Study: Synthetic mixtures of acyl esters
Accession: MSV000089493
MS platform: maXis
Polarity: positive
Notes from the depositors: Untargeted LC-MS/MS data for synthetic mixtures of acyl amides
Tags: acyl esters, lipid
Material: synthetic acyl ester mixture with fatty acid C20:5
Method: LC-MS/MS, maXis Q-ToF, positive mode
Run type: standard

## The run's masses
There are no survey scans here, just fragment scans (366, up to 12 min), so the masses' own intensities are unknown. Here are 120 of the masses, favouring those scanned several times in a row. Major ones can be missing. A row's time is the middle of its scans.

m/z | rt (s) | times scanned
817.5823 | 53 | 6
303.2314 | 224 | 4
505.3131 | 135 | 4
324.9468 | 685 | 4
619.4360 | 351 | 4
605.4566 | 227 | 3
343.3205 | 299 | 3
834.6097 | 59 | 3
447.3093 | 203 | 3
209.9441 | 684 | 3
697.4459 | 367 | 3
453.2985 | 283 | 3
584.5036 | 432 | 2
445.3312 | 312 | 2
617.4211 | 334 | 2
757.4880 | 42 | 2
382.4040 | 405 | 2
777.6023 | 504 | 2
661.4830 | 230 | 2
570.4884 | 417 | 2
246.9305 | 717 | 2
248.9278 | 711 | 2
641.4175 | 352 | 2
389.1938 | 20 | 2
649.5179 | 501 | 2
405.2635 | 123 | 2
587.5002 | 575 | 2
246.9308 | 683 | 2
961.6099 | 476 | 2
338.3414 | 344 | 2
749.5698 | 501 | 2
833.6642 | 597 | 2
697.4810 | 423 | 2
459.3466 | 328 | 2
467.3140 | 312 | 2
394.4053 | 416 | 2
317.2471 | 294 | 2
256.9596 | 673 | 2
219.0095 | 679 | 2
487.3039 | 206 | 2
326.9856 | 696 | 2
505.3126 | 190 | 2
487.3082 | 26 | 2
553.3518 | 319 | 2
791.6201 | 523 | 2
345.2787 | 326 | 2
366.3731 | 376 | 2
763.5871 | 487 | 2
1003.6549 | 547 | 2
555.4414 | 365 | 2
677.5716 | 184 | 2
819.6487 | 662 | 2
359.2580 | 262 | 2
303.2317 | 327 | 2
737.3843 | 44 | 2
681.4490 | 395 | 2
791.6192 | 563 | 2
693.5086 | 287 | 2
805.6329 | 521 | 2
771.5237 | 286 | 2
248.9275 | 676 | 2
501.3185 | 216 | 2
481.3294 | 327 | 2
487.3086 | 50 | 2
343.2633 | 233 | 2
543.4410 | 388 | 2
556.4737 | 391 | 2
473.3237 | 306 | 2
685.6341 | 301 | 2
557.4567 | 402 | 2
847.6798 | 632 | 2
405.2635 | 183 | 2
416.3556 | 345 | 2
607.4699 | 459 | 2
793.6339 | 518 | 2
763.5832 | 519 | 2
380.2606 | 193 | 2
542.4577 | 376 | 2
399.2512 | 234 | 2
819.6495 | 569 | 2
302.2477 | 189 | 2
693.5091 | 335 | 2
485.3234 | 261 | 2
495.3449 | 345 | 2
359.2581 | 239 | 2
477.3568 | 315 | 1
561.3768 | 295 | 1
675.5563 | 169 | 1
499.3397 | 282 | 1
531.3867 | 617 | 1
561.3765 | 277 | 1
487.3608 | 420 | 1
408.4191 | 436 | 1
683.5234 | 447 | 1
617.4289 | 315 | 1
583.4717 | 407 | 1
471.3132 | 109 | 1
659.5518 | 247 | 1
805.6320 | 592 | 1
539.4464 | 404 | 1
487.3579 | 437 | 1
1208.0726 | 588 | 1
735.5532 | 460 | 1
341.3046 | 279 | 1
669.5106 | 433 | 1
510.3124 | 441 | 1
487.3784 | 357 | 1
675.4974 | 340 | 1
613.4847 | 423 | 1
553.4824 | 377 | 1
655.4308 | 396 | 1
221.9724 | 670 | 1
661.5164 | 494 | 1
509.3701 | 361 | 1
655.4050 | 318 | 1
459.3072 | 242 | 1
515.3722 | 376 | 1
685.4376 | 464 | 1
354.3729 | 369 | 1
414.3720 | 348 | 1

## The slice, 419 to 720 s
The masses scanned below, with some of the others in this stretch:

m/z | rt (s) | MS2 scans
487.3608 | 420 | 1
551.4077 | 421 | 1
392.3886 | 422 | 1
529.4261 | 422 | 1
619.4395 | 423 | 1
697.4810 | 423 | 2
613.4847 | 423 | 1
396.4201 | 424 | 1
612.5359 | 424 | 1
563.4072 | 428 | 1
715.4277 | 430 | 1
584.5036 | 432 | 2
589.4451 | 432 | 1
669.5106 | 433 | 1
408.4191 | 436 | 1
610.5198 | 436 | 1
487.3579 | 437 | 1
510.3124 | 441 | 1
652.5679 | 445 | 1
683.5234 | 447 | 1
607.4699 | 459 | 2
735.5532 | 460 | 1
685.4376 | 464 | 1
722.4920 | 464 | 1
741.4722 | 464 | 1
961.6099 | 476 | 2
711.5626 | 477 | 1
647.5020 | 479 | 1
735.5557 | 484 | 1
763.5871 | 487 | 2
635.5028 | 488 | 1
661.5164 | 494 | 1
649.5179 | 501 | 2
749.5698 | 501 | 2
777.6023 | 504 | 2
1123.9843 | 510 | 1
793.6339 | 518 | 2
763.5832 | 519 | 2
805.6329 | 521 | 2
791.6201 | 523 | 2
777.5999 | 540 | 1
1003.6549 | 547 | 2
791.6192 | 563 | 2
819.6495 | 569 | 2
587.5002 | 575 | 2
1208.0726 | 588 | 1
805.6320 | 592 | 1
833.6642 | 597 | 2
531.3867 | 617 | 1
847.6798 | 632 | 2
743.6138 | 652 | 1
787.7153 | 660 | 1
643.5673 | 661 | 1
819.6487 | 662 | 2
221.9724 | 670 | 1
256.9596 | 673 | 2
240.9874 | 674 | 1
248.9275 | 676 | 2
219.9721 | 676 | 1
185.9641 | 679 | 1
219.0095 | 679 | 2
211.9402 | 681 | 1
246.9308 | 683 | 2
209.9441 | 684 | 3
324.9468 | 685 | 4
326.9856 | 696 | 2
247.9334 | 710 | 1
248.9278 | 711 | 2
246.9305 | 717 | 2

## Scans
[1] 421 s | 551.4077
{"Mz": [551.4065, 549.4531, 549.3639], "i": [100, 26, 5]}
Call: Composition C34H56NaO4+; not identified further. Another ion of the same compound would help confirm this.

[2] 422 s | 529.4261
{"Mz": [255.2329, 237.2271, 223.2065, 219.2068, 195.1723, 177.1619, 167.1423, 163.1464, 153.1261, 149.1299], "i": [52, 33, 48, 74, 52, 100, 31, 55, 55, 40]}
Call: Composition C34H57O4+; not identified further. Much of the strong signal is not assigned to this ion.

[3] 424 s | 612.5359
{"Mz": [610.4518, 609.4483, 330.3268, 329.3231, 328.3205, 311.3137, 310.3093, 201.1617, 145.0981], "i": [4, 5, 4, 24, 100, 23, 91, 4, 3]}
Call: A weak lead: Cer 40:6;O2, C40H69NO3, [M+H]+. Estimated probability 0.62.
Fragment ions: 310.3093: C20H40NO+; 328.3205: C20H42NO2+

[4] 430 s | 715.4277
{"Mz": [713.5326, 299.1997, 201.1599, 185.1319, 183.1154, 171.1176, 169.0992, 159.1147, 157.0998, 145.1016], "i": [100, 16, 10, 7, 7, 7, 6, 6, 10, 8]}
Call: Ion formula probably C37H63O13+. Much of the strong signal is not assigned to this ion.

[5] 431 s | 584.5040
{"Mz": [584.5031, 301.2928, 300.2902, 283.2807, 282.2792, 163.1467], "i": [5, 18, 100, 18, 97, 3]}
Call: A weak lead: Cer 38:5;O3, C38H67NO4, [M+H-H2O]+. Estimated probability 0.64.
Fragment ions: 282.2792: C18H36NO+; 300.2902: C18H38NO2+; 584.5031: precursor

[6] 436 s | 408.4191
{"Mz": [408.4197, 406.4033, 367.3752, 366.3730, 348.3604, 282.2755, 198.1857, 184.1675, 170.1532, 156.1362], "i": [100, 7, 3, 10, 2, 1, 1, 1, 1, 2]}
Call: C27H54NO+; most likely C27H53NO as [M+H]+. No structure assigned. Estimated probability 0.96.
Fragment ions: 170.1532: C10H20NO+; 198.1857: C12H24NO+; 348.3604: C24H46N+ (loss of C3H8O); 366.3730: C24H48NO+ (loss of C3H6); 408.4197: precursor

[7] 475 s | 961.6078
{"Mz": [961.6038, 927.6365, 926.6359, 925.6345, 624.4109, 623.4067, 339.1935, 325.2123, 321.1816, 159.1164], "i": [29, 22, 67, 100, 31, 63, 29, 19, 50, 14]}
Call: By mass alone: 159.1164 C12H15+.

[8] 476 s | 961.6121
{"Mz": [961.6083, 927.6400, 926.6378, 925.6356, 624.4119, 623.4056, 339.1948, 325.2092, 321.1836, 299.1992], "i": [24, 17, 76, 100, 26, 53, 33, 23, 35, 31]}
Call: Mass differences fit HCl to 925.6356.

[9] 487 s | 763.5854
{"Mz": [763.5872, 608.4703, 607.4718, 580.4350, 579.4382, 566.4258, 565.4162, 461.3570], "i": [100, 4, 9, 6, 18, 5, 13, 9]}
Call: Ion formula probably C47H80NaO6+.

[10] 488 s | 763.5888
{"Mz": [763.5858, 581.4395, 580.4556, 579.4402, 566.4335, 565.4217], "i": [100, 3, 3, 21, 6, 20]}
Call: Ion formula probably C49H79O6+.
Fragment ions: 565.4217: C37H57O4+; 566.4335: C37H58O4+•; 579.4402: C38H59O4+; 763.5858: precursor

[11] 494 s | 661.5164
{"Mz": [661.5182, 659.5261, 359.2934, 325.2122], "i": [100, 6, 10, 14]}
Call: Ion formula probably C39H72NaO6+. What was isolated is the M+2 isotope of that ion. Estimated probability 0.64.

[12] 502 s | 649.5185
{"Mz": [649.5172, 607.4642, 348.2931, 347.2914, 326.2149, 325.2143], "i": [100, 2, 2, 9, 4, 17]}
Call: Candidate ion formulas, none certain: C35H73N2O6S+, score 0.14.

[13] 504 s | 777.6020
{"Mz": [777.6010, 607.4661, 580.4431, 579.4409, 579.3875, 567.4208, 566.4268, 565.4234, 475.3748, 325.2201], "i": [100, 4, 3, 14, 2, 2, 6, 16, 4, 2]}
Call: Ion formula probably C48H82NaO6+.
Fragment ions: 475.3748: C28H52NaO4+; 579.4409: C38H59O4+; 607.4661: C38H64NaO4+; 777.6010: precursor

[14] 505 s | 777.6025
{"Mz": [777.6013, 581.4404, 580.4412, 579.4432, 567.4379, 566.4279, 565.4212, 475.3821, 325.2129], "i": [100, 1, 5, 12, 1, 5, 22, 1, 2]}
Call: Ion formula probably C48H82NaO6+.
Fragment ions: 325.2129: C20H30NaO2+; 565.4212: C35H58NaO4+; 566.4279: C35H59NaO4+•; 777.6013: precursor

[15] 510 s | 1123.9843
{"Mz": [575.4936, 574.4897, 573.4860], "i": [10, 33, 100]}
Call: Ion formula probably C70H132NaO8+. Another ion of the same compound would help confirm this. Much of the strong signal is not assigned to this ion.

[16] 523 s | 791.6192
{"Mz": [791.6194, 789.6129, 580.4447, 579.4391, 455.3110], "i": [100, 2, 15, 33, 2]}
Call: Ion formula probably C51H83O6+.
Fragment ions: 579.4391: C38H59O4+

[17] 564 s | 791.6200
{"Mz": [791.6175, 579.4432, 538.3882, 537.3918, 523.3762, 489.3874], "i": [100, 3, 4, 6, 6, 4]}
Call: Ion formula probably C51H83O6+.
Fragment ions: 523.3762: C34H51O4+; 537.3918: C35H53O4+; 791.6175: precursor

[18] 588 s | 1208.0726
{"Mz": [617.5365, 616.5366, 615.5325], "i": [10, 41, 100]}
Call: Ion formula probably C76H144NaO8+. Another ion of the same compound would help confirm this. Much of the strong signal is not assigned to this ion.

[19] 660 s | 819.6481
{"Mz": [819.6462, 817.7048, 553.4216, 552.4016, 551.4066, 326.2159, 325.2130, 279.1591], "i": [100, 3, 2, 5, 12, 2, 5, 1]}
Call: Ion formula probably C51H88NaO6+. Estimated probability 0.57.
Fragment ions: 279.1591: C16H23O4+; 325.2130: C20H30NaO2+; 819.6462: precursor

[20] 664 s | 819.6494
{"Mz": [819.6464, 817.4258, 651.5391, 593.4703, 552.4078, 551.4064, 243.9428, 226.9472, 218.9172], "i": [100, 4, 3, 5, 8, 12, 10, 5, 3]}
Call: Ion formula probably C53H87O6+.

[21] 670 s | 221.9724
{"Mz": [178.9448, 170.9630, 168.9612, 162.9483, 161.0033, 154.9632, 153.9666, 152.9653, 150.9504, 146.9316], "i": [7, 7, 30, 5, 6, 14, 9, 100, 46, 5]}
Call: Likely inorganic or metal-containing ion. Estimated probability 0.65.

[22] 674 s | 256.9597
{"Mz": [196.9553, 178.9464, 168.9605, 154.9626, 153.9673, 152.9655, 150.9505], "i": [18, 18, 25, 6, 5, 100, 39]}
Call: Likely inorganic or metal-containing ion. Estimated probability 0.80.

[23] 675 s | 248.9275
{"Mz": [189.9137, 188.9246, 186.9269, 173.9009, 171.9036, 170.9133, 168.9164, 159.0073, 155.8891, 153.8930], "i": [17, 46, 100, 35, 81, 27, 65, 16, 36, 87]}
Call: Likely inorganic or metal-containing ion. Estimated probability 0.80.

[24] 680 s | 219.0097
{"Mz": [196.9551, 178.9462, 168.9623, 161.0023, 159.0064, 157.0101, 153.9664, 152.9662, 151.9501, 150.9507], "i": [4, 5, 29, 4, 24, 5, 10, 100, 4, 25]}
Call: Likely inorganic or metal-containing ion. Estimated probability 0.80.

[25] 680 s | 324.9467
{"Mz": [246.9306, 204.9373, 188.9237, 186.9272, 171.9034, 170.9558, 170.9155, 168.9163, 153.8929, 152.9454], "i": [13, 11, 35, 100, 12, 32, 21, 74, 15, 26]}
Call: Likely inorganic or metal-containing ion. Estimated probability 0.80.

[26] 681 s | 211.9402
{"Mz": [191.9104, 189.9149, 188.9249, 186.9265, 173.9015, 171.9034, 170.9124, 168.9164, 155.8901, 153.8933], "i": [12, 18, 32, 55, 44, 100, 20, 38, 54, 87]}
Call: Likely inorganic or metal-containing ion. Estimated probability 0.65.

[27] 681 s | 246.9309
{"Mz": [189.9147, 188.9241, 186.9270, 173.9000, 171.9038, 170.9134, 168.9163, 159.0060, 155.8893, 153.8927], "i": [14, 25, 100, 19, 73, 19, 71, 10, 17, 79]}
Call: Likely inorganic or metal-containing ion. Estimated probability 0.80.

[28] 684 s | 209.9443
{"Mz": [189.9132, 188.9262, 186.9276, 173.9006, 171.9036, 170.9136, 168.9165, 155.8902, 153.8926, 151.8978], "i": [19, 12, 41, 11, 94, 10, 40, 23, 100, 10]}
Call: Likely inorganic or metal-containing ion. Estimated probability 0.80.

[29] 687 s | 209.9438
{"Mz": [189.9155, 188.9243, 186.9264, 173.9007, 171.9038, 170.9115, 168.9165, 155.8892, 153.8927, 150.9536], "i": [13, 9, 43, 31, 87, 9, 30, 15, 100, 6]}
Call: Likely inorganic or metal-containing ion. Estimated probability 0.80.

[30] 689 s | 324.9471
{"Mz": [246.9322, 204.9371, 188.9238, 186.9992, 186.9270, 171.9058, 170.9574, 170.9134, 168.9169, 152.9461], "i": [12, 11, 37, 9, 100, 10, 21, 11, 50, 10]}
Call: Likely inorganic or metal-containing ion. Estimated probability 0.80.

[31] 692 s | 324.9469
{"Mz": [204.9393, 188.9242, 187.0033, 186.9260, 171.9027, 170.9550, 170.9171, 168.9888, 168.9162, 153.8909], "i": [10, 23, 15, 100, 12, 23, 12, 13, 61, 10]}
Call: Likely inorganic or metal-containing ion. Estimated probability 0.80.

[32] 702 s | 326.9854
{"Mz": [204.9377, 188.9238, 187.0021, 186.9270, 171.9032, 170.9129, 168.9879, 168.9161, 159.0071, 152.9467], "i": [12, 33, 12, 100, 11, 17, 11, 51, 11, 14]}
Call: Likely inorganic or metal-containing ion. Estimated probability 0.80.

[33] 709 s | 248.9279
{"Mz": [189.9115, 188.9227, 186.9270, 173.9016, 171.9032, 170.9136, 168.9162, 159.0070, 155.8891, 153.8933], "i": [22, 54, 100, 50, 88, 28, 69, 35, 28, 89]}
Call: Likely inorganic or metal-containing ion. Estimated probability 0.80.

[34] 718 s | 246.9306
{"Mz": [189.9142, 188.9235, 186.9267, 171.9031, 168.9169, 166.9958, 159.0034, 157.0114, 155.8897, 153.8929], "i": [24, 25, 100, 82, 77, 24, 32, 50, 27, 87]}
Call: Likely inorganic or metal-containing ion. Estimated probability 0.80.

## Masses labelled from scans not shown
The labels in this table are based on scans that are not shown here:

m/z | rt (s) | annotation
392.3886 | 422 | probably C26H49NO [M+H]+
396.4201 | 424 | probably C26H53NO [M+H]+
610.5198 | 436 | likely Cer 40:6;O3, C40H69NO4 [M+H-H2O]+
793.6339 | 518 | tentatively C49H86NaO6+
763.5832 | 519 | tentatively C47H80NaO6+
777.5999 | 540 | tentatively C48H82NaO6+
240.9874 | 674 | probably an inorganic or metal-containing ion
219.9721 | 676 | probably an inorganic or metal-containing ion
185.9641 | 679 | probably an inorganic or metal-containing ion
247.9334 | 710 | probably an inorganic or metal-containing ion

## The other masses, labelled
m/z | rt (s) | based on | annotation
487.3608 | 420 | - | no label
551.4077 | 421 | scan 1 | probably C34H56NaO4+
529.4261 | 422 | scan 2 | probably C34H57O4+ (the spectrum may be mixed)
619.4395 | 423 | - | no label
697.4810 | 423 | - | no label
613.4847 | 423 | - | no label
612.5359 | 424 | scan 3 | tentatively Cer 40:6;O2, C40H69NO3 [M+H]+
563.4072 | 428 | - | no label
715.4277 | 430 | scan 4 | tentatively C37H63O13+ (the spectrum may be mixed)
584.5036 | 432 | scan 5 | tentatively Cer 38:5;O3, C38H67NO4 [M+H-H2O]+
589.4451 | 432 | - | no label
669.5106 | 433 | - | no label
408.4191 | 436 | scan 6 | probably C27H53NO [M+H]+
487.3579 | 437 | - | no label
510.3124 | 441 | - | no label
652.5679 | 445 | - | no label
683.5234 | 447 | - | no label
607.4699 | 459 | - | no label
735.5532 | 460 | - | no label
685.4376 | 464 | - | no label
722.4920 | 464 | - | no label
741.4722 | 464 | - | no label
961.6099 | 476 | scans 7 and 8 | no label
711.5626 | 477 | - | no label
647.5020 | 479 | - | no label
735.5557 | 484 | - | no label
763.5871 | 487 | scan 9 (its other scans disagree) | tentatively C47H80NaO6+
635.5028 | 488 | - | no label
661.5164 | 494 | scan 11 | perhaps an isotope peak of C39H72NaO6+
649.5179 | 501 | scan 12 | no label
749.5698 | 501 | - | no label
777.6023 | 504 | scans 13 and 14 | tentatively C48H82NaO6+
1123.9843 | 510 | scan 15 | tentatively C70H132NaO8+ (the spectrum may be mixed)
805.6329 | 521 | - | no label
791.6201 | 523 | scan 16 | tentatively C51H83O6+
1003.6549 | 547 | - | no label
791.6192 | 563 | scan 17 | tentatively C51H83O6+
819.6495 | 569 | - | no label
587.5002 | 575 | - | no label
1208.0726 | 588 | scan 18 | tentatively C76H144NaO8+ (the spectrum may be mixed)
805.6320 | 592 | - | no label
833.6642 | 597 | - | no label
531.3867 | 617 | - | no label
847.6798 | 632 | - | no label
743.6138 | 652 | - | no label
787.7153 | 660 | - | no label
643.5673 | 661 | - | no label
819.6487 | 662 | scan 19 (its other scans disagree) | tentatively C51H88NaO6+
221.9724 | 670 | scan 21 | probably an inorganic or metal-containing ion
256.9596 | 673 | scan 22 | probably an inorganic or metal-containing ion
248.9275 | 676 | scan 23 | probably an inorganic or metal-containing ion
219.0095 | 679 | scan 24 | probably an inorganic or metal-containing ion
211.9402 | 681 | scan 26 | probably an inorganic or metal-containing ion
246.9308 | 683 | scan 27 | probably an inorganic or metal-containing ion
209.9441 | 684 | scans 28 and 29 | probably an inorganic or metal-containing ion
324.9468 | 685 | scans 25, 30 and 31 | probably an inorganic or metal-containing ion
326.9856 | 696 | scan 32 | probably an inorganic or metal-containing ion
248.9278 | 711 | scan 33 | probably an inorganic or metal-containing ion
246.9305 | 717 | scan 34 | probably an inorganic or metal-containing ion